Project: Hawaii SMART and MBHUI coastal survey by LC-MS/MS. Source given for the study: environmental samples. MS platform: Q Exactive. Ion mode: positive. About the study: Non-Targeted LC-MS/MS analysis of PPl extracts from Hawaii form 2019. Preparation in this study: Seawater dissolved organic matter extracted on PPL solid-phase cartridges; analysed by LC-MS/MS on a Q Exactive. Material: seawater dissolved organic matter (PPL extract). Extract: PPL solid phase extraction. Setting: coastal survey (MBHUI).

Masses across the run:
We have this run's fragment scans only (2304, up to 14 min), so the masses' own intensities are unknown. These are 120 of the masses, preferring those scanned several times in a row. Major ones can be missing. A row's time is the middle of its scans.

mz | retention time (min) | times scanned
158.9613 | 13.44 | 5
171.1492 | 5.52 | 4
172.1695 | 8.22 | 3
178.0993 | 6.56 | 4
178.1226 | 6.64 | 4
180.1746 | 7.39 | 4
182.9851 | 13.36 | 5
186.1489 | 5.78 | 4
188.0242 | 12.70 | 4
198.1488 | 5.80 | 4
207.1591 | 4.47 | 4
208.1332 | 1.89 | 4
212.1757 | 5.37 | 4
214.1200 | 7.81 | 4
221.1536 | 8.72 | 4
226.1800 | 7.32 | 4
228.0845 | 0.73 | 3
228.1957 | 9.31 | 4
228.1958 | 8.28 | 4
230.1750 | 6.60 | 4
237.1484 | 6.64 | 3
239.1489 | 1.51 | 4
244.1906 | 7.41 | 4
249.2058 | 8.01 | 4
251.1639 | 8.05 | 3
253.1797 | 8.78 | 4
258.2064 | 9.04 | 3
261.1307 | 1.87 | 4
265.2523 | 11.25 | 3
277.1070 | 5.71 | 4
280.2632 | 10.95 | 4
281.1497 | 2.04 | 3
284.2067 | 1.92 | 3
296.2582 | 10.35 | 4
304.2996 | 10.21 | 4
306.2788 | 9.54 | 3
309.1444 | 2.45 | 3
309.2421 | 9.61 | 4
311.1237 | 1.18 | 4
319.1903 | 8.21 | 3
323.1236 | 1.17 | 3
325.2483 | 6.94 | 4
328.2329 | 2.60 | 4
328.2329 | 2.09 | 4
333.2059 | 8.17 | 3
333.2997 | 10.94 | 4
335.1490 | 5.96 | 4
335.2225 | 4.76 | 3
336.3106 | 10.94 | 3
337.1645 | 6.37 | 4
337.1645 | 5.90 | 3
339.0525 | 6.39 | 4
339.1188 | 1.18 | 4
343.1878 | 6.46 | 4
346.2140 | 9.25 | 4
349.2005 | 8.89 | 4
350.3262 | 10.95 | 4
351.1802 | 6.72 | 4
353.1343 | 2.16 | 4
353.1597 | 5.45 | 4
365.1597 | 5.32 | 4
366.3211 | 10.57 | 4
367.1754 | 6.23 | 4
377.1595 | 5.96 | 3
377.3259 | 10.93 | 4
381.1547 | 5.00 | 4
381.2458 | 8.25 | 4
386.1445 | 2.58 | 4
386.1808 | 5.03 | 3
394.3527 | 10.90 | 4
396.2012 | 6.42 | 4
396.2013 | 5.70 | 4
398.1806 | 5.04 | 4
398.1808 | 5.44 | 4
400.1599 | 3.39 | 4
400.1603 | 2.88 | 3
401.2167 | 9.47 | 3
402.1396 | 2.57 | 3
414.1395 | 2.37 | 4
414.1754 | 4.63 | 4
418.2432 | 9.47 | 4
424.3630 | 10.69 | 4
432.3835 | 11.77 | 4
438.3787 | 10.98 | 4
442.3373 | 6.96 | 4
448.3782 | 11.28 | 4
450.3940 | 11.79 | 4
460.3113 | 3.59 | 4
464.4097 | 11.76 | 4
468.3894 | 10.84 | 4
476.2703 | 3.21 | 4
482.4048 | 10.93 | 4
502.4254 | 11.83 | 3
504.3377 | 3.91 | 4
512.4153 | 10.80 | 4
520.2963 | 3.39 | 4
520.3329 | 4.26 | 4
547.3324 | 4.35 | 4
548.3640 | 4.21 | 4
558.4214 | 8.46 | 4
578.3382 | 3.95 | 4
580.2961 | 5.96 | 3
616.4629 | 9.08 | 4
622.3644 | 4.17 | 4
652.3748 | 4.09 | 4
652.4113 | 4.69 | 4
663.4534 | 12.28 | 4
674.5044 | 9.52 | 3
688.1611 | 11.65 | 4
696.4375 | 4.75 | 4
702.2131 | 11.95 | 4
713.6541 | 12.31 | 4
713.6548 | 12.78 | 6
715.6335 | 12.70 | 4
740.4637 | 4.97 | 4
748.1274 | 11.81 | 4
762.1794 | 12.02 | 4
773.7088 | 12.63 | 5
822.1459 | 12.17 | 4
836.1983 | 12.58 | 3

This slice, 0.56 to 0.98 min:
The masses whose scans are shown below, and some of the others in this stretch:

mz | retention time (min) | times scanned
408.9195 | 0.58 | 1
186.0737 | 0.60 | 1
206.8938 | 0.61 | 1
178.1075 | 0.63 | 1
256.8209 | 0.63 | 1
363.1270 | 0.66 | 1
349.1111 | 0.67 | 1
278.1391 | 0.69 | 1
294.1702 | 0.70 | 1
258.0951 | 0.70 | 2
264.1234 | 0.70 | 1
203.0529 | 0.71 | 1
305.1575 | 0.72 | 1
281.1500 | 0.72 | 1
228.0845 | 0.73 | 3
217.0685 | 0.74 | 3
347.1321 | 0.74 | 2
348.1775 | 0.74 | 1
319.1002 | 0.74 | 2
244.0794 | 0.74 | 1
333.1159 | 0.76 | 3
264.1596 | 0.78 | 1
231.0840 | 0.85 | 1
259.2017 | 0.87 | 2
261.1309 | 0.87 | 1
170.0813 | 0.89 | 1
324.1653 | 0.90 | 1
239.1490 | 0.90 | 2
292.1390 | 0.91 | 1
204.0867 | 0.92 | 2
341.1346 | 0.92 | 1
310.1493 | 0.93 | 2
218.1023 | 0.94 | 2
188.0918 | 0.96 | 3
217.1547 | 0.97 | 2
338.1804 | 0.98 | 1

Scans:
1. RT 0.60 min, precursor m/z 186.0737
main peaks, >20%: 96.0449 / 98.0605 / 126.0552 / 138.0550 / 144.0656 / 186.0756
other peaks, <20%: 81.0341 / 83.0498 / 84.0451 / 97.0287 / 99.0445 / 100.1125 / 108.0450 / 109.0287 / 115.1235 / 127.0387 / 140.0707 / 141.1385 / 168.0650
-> By mass alone: 144.0656 C6H10NO3+.

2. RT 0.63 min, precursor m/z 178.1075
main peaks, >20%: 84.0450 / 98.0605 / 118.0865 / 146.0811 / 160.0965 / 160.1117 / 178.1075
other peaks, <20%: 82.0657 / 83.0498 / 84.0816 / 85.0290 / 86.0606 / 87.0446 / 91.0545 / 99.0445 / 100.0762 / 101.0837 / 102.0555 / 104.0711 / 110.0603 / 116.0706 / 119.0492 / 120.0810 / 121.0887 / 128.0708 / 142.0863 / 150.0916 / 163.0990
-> Ion C7H16NO4+, likely [M+H]+ of C7H15NO4; structure open. Estimated probability 0.88.
Annotated peaks:
- 82.0657 C5H8N+
- 83.0498 C5H7O+
- 84.0450 C4H6NO+
- 84.0816 C5H10N+ (C2H6O4 lost)
- 85.0290 C4H5O2+
- 86.0606 C4H8NO+ (C3H8O3 lost)
- 87.0446 C4H7O2+ (C3H9NO2 lost)
- 98.0605 C5H8NO+
- 99.0445 C5H7O2+
- 100.0762 C5H10NO+ (C2H6O3 lost)
- 102.0555 C4H8NO2+ (C3H8O2 lost)
- 104.0711 C4H10NO2+ (C3H6O2 lost)
- 110.0603 C6H8NO+
- 116.0706 C5H10NO2+ (C2H6O2 lost)
- 118.0865 C5H12NO2+ (C2H4O2 lost)
- 128.0708 C6H10NO2+
- 142.0863 C7H12NO2+ (2 H2O lost)
- 146.0811 C6H12NO3+ (CH4O lost)
- 160.0965 C7H14NO3+ (H2O lost)
- 178.1075 C7H16NO4+ (precursor)

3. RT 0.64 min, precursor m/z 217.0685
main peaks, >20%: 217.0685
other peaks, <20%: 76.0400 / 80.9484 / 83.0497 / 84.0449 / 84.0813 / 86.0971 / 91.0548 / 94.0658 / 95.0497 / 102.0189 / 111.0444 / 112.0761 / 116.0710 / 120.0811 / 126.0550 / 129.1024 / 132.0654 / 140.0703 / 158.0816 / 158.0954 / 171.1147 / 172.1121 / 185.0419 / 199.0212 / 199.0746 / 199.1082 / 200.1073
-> Likely inorganic or metal-containing ion. This scan alone may not settle the call. Estimated probability 0.78.

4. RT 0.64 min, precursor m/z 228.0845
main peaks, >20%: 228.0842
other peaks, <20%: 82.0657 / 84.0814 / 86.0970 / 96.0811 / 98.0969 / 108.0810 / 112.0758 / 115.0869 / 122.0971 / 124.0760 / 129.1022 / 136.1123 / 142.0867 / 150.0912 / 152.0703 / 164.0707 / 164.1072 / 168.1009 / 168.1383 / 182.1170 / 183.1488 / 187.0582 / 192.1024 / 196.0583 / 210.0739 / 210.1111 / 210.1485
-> Ion C8H15NNaO5+, likely [M+Na]+ of C8H15NO5; structure open. Estimated probability 0.75.
Annotated peaks:
- 82.0657 C5H8N+
- 84.0814 C5H10N+
- 86.0970 C5H12N+
- 96.0811 C6H10N+
- 98.0969 C6H12N+
- 108.0810 C7H10N+
- 112.0758 C6H10NO+
- 124.0760 C7H10NO+
- 142.0867 C7H12NO2+ (CH3NaO3 lost)
- 152.0703 C8H10NO2+
- 187.0582 C6H12NaO5+ (C2H3N lost)
- 196.0583 C7H11NNaO4+ (CH4O lost)
- 210.0739 C8H13NNaO4+ (H2O lost)
- 228.0842 C8H15NNaO5+ (precursor)

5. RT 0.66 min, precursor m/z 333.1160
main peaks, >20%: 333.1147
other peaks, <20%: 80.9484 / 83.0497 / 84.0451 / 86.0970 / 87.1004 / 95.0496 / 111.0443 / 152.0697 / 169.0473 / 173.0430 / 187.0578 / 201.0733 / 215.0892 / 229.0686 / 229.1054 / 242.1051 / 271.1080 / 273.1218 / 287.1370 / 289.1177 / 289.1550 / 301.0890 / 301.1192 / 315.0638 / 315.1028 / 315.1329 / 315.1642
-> Reads as calcium adduct ion (CaC12H25N2O4S+). Estimated probability 0.61.

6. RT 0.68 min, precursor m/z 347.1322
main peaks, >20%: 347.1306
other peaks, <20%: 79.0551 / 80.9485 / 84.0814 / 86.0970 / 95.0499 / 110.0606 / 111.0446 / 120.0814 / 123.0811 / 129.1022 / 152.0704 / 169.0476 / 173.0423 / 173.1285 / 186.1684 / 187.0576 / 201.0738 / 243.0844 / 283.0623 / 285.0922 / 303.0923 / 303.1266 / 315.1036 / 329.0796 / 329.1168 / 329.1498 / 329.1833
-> By mass alone: 129.1022 C6H13N2O+, 123.0811 C8H11O+, 120.0814 C8H10N+, 111.0446 C6H7O2+, 110.0606 C6H8NO+, 95.0499 C6H7O+, 86.0970 C5H12N+, 84.0814 C5H10N+.

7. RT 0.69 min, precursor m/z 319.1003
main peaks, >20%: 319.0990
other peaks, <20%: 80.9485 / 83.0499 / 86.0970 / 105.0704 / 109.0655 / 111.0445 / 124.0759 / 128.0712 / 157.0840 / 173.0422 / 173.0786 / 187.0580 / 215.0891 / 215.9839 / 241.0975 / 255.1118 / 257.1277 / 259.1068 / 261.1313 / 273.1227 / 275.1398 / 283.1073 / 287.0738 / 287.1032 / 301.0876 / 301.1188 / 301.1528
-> Reads as calcium adduct ion (CaC11H23N2O4S+). Estimated probability 0.55.

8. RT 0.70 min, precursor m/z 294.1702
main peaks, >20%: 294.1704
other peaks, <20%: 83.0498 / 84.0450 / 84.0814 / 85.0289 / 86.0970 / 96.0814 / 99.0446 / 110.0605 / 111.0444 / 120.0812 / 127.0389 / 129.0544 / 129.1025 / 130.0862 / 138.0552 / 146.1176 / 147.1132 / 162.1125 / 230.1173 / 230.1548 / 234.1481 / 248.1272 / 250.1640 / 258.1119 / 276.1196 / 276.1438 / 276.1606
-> The ion is C16H24NO4+. Estimated probability 0.92.
Annotated peaks:
- 83.0498 C5H7O+
- 84.0450 C4H6NO+
- 84.0814 C5H10N+
- 85.0289 C4H5O2+
- 86.0970 C5H12N+
- 96.0814 C6H10N+
- 99.0446 C5H7O2+
- 110.0605 C6H8NO+
- 111.0444 C6H7O2+
- 120.0812 C8H10N+
- 127.0389 C6H7O3+
- 129.0544 C6H9O3+
- 130.0862 C6H12NO2+
- 138.0552 C7H8NO2+
- 146.1176 C7H16NO2+
- 162.1125 C7H16NO3+
- 230.1548 C15H20NO+ (CH2O2 + H2O lost)
- 276.1606 C16H22NO3+ (H2O lost)
- 294.1704 C16H24NO4+ (precursor)

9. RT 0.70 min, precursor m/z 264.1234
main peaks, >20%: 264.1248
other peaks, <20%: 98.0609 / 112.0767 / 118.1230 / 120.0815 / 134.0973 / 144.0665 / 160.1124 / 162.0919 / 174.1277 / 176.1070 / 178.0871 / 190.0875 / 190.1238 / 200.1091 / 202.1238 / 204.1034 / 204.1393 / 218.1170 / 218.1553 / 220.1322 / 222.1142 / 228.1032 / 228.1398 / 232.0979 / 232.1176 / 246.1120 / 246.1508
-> The ion is C14H18NO4+.

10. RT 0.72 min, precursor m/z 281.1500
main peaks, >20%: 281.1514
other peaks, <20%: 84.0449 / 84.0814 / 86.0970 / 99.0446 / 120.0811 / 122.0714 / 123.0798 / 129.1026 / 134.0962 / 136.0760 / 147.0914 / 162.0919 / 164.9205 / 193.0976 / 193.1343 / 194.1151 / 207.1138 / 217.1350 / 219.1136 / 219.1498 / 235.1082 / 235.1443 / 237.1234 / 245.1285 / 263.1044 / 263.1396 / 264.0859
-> Ion C14H21N2O4+, likely [M+H]+ of C14H20N2O4; structure open. Estimated probability 0.82.
Annotated peaks:
- 84.0449 C4H6NO+
- 84.0814 C5H10N+
- 86.0970 C5H12N+
- 99.0446 C5H7O2+
- 120.0811 C8H10N+
- 129.1026 C6H13N2O+
- 134.0962 C9H12N+
- 136.0760 C8H10NO+
- 147.0914 C9H11N2+
- 162.0919 C10H12NO+
- 193.0976 C10H13N2O2+ (C4H8O2 lost)
- 193.1343 C11H17N2O+ (C3H4O3 lost)
- 207.1138 C11H15N2O2+ (C3H6O2 lost)
- 217.1350 C13H17N2O+ (CH2O2 + H2O lost)
- 219.1136 C12H15N2O2+ (C2H6O2 lost)
- 219.1498 C13H19N2O+ (CH2O3 lost)
- 235.1082 C12H15N2O3+ (C2H6O lost)
- 235.1443 C13H19N2O2+ (CH2O2 lost)
- 237.1234 C12H17N2O3+ (C2H4O lost)
- 245.1285 C14H17N2O2+ (2 H2O lost)
- 263.1396 C14H19N2O3+ (H2O lost)
- 281.1514 C14H21N2O4+ (precursor)

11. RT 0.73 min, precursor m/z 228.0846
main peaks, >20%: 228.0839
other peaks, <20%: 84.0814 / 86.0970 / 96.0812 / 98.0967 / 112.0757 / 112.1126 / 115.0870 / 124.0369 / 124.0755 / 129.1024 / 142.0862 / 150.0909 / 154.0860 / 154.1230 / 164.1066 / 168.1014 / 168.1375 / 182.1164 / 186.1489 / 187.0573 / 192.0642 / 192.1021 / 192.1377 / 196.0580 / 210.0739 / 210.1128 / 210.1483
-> Ion C8H15NNaO5+, likely [M+Na]+ of C8H15NO5; structure open. Estimated probability 0.77.
Annotated peaks:
- 84.0814 C5H10N+
- 86.0970 C5H12N+
- 96.0812 C6H10N+
- 98.0967 C6H12N+
- 112.0757 C6H10NO+
- 124.0369 C4H7NNaO2+
- 124.0755 C7H10NO+
- 142.0862 C7H12NO2+ (CH3NaO3 lost)
- 154.0860 C8H12NO2+
- 187.0573 C6H12NaO5+ (C2H3N lost)
- 196.0580 C7H11NNaO4+ (CH4O lost)
- 210.0739 C8H13NNaO4+ (H2O lost)
- 228.0839 C8H15NNaO5+ (precursor)

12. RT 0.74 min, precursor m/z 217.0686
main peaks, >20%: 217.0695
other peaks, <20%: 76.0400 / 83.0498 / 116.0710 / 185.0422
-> Tentative composition C7H14NaO6+. This scan alone may not settle the call.

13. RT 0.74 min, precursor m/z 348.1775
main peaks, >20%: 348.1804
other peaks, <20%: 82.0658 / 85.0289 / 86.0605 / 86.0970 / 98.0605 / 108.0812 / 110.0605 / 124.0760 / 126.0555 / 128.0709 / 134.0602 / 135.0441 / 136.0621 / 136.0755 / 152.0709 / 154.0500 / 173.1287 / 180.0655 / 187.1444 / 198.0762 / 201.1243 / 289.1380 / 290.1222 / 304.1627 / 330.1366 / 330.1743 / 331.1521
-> Losses from the precursor: NH3 to 331.1521. By mass alone: 173.1287 C8H17N2O2+, 154.0500 C7H8NO3+, 152.0709 C8H10NO2+, 136.0621 C5H6N5+, 128.0709 C6H10NO2+, 126.0555 C6H8NO2+, 124.0760 C7H10NO+, 110.0605 C6H8NO+, 108.0812 C7H10N+, 98.0605 C5H8NO+, 86.0970 C5H12N+, 86.0605 C4H8NO+, 85.0289 C4H5O2+, 82.0658 C5H8N+.

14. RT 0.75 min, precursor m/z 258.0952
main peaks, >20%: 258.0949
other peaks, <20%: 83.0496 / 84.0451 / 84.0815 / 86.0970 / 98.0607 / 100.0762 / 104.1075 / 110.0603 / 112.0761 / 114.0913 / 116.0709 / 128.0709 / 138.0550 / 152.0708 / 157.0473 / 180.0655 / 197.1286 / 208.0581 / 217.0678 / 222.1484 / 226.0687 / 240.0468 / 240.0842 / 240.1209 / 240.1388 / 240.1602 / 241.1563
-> Losses from the precursor: CH4O to 226.0687. By mass alone: 128.0709 C6H10NO2+, 116.0709 C5H10NO2+, 114.0913 C6H12NO+, 112.0761 C6H10NO+, 104.1075 C5H14NO+, 100.0762 C5H10NO+, 98.0607 C5H8NO+, 86.0970 C5H12N+, 84.0815 C5H10N+, 84.0451 C4H6NO+, 83.0496 C5H7O+.

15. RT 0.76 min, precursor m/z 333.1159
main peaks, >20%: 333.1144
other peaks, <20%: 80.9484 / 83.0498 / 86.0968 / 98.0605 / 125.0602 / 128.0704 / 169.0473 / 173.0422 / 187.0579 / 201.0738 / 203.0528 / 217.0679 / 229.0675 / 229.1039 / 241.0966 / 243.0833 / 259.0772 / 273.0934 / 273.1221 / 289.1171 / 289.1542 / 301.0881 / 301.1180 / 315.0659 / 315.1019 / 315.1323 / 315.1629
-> Reads as calcium adduct ion (CaC12H25N2O4S+). Estimated probability 0.61.

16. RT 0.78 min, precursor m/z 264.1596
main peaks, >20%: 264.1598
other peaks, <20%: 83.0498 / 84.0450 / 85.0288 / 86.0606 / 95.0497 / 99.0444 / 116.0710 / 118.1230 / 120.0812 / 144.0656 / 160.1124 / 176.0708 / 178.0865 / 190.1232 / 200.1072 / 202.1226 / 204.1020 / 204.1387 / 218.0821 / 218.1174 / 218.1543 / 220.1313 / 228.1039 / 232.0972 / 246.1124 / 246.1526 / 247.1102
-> The ion is C15H22NO3+. Estimated probability 0.95.
Annotated peaks:
- 83.0498 C5H7O+
- 84.0450 C4H6NO+
- 85.0288 C4H5O2+
- 86.0606 C4H8NO+
- 95.0497 C6H7O+
- 99.0444 C5H7O2+
- 116.0710 C5H10NO2+
- 118.1230 C6H16NO+
- 120.0812 C8H10N+
- 144.0656 C6H10NO3+
- 160.1124 C11H14N+
- 176.0708 C10H10NO2+ (C5H12O lost)
- 178.0865 C10H12NO2+ (C5H10O lost)
- 190.1232 C12H16NO+ (C3H6O2 lost)
- 200.1072 C13H14NO+
- 202.1226 C13H16NO+ (C2H6O2 lost)
- 204.1020 C12H14NO2+ (C3H8O lost)
- 204.1387 C13H18NO+ (C2H4O2 lost)
- 218.1174 C13H16NO2+ (C2H6O lost)
- 218.1543 C14H20NO+ (CH2O2 lost)
- 264.1598 C15H22NO3+ (precursor)

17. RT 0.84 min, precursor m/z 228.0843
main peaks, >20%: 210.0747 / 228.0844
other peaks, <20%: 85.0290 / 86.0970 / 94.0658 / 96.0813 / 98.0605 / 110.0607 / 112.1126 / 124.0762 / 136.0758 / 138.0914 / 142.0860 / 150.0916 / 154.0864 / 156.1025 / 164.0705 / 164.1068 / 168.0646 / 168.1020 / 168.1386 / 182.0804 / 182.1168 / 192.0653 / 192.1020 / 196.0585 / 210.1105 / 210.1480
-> Ion C8H15NNaO5+, likely [M+Na]+ of C8H15NO5; structure open. Estimated probability 0.92.
Annotated peaks:
- 85.0290 C4H5O2+
- 86.0970 C5H12N+
- 94.0658 C6H8N+
- 96.0813 C6H10N+
- 98.0605 C5H8NO+
- 110.0607 C6H8NO+
- 124.0762 C7H10NO+
- 136.0758 C8H10NO+
- 142.0860 C7H12NO2+ (CH3NaO3 lost)
- 154.0864 C8H12NO2+
- 168.0646 C6H11NNaO3+ (C2H4O2 lost)
- 196.0585 C7H11NNaO4+ (CH4O lost)
- 210.0747 C8H13NNaO4+ (H2O lost)
- 228.0844 C8H15NNaO5+ (precursor)

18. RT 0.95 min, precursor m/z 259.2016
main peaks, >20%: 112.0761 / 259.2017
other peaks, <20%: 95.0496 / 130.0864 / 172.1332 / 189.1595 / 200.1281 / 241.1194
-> The ion is C13H27N2O3+. Estimated probability 0.98.
Annotated peaks:
- 95.0496 C6H7O+
- 112.0761 C6H10NO+
- 130.0864 C6H12NO2+
- 172.1332 C9H18NO2+ (C4H9NO lost)
- 189.1595 C9H21N2O2+ (C4H6O lost)
- 200.1281 C10H18NO3+ (C3H9N lost)
- 259.2017 C13H27N2O3+ (precursor)

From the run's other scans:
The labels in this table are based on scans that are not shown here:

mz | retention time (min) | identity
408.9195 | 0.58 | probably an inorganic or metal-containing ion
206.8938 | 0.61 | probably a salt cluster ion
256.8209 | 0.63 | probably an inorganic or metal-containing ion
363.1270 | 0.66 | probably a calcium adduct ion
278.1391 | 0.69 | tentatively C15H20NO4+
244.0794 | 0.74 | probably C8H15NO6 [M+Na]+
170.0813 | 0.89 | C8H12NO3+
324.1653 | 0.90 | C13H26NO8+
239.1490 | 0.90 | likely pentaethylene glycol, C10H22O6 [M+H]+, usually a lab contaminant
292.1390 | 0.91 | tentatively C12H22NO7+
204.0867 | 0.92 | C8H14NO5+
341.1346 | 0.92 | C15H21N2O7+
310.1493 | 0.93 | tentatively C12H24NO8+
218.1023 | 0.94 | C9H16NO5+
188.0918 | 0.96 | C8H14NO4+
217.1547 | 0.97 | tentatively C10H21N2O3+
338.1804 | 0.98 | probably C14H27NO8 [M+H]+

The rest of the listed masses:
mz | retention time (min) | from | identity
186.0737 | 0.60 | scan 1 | unlabelled
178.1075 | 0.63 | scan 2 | probably C7H15NO4 [M+H]+
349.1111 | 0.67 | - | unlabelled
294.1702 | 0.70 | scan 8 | C16H24NO4+
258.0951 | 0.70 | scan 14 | unlabelled
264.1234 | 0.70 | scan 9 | probably C14H18NO4+
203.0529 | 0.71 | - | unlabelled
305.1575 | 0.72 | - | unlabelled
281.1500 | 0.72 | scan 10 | probably C14H20N2O4 [M+H]+
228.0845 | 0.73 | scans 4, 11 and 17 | probably C8H15NO5 [M+Na]+
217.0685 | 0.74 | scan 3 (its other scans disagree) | probably an inorganic or metal-containing ion
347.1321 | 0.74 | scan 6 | unlabelled
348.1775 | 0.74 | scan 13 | unlabelled
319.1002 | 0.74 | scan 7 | probably a calcium adduct ion
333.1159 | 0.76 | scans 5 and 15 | probably a calcium adduct ion
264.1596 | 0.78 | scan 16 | C15H22NO3+
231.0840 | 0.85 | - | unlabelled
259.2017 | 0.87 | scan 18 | C13H27N2O3+
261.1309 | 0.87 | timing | probably [M+Na]+ of the molecule that gives 239.1490 (likely pentaethylene glycol), usually a lab contaminant

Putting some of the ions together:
- At 0.90 min, 2 masses probably come from one molecule, likely pentaethylene glycol (C10H22O6), usually a lab contaminant: 239.1490 [M+H]+ and 261.1309 [M+Na]+.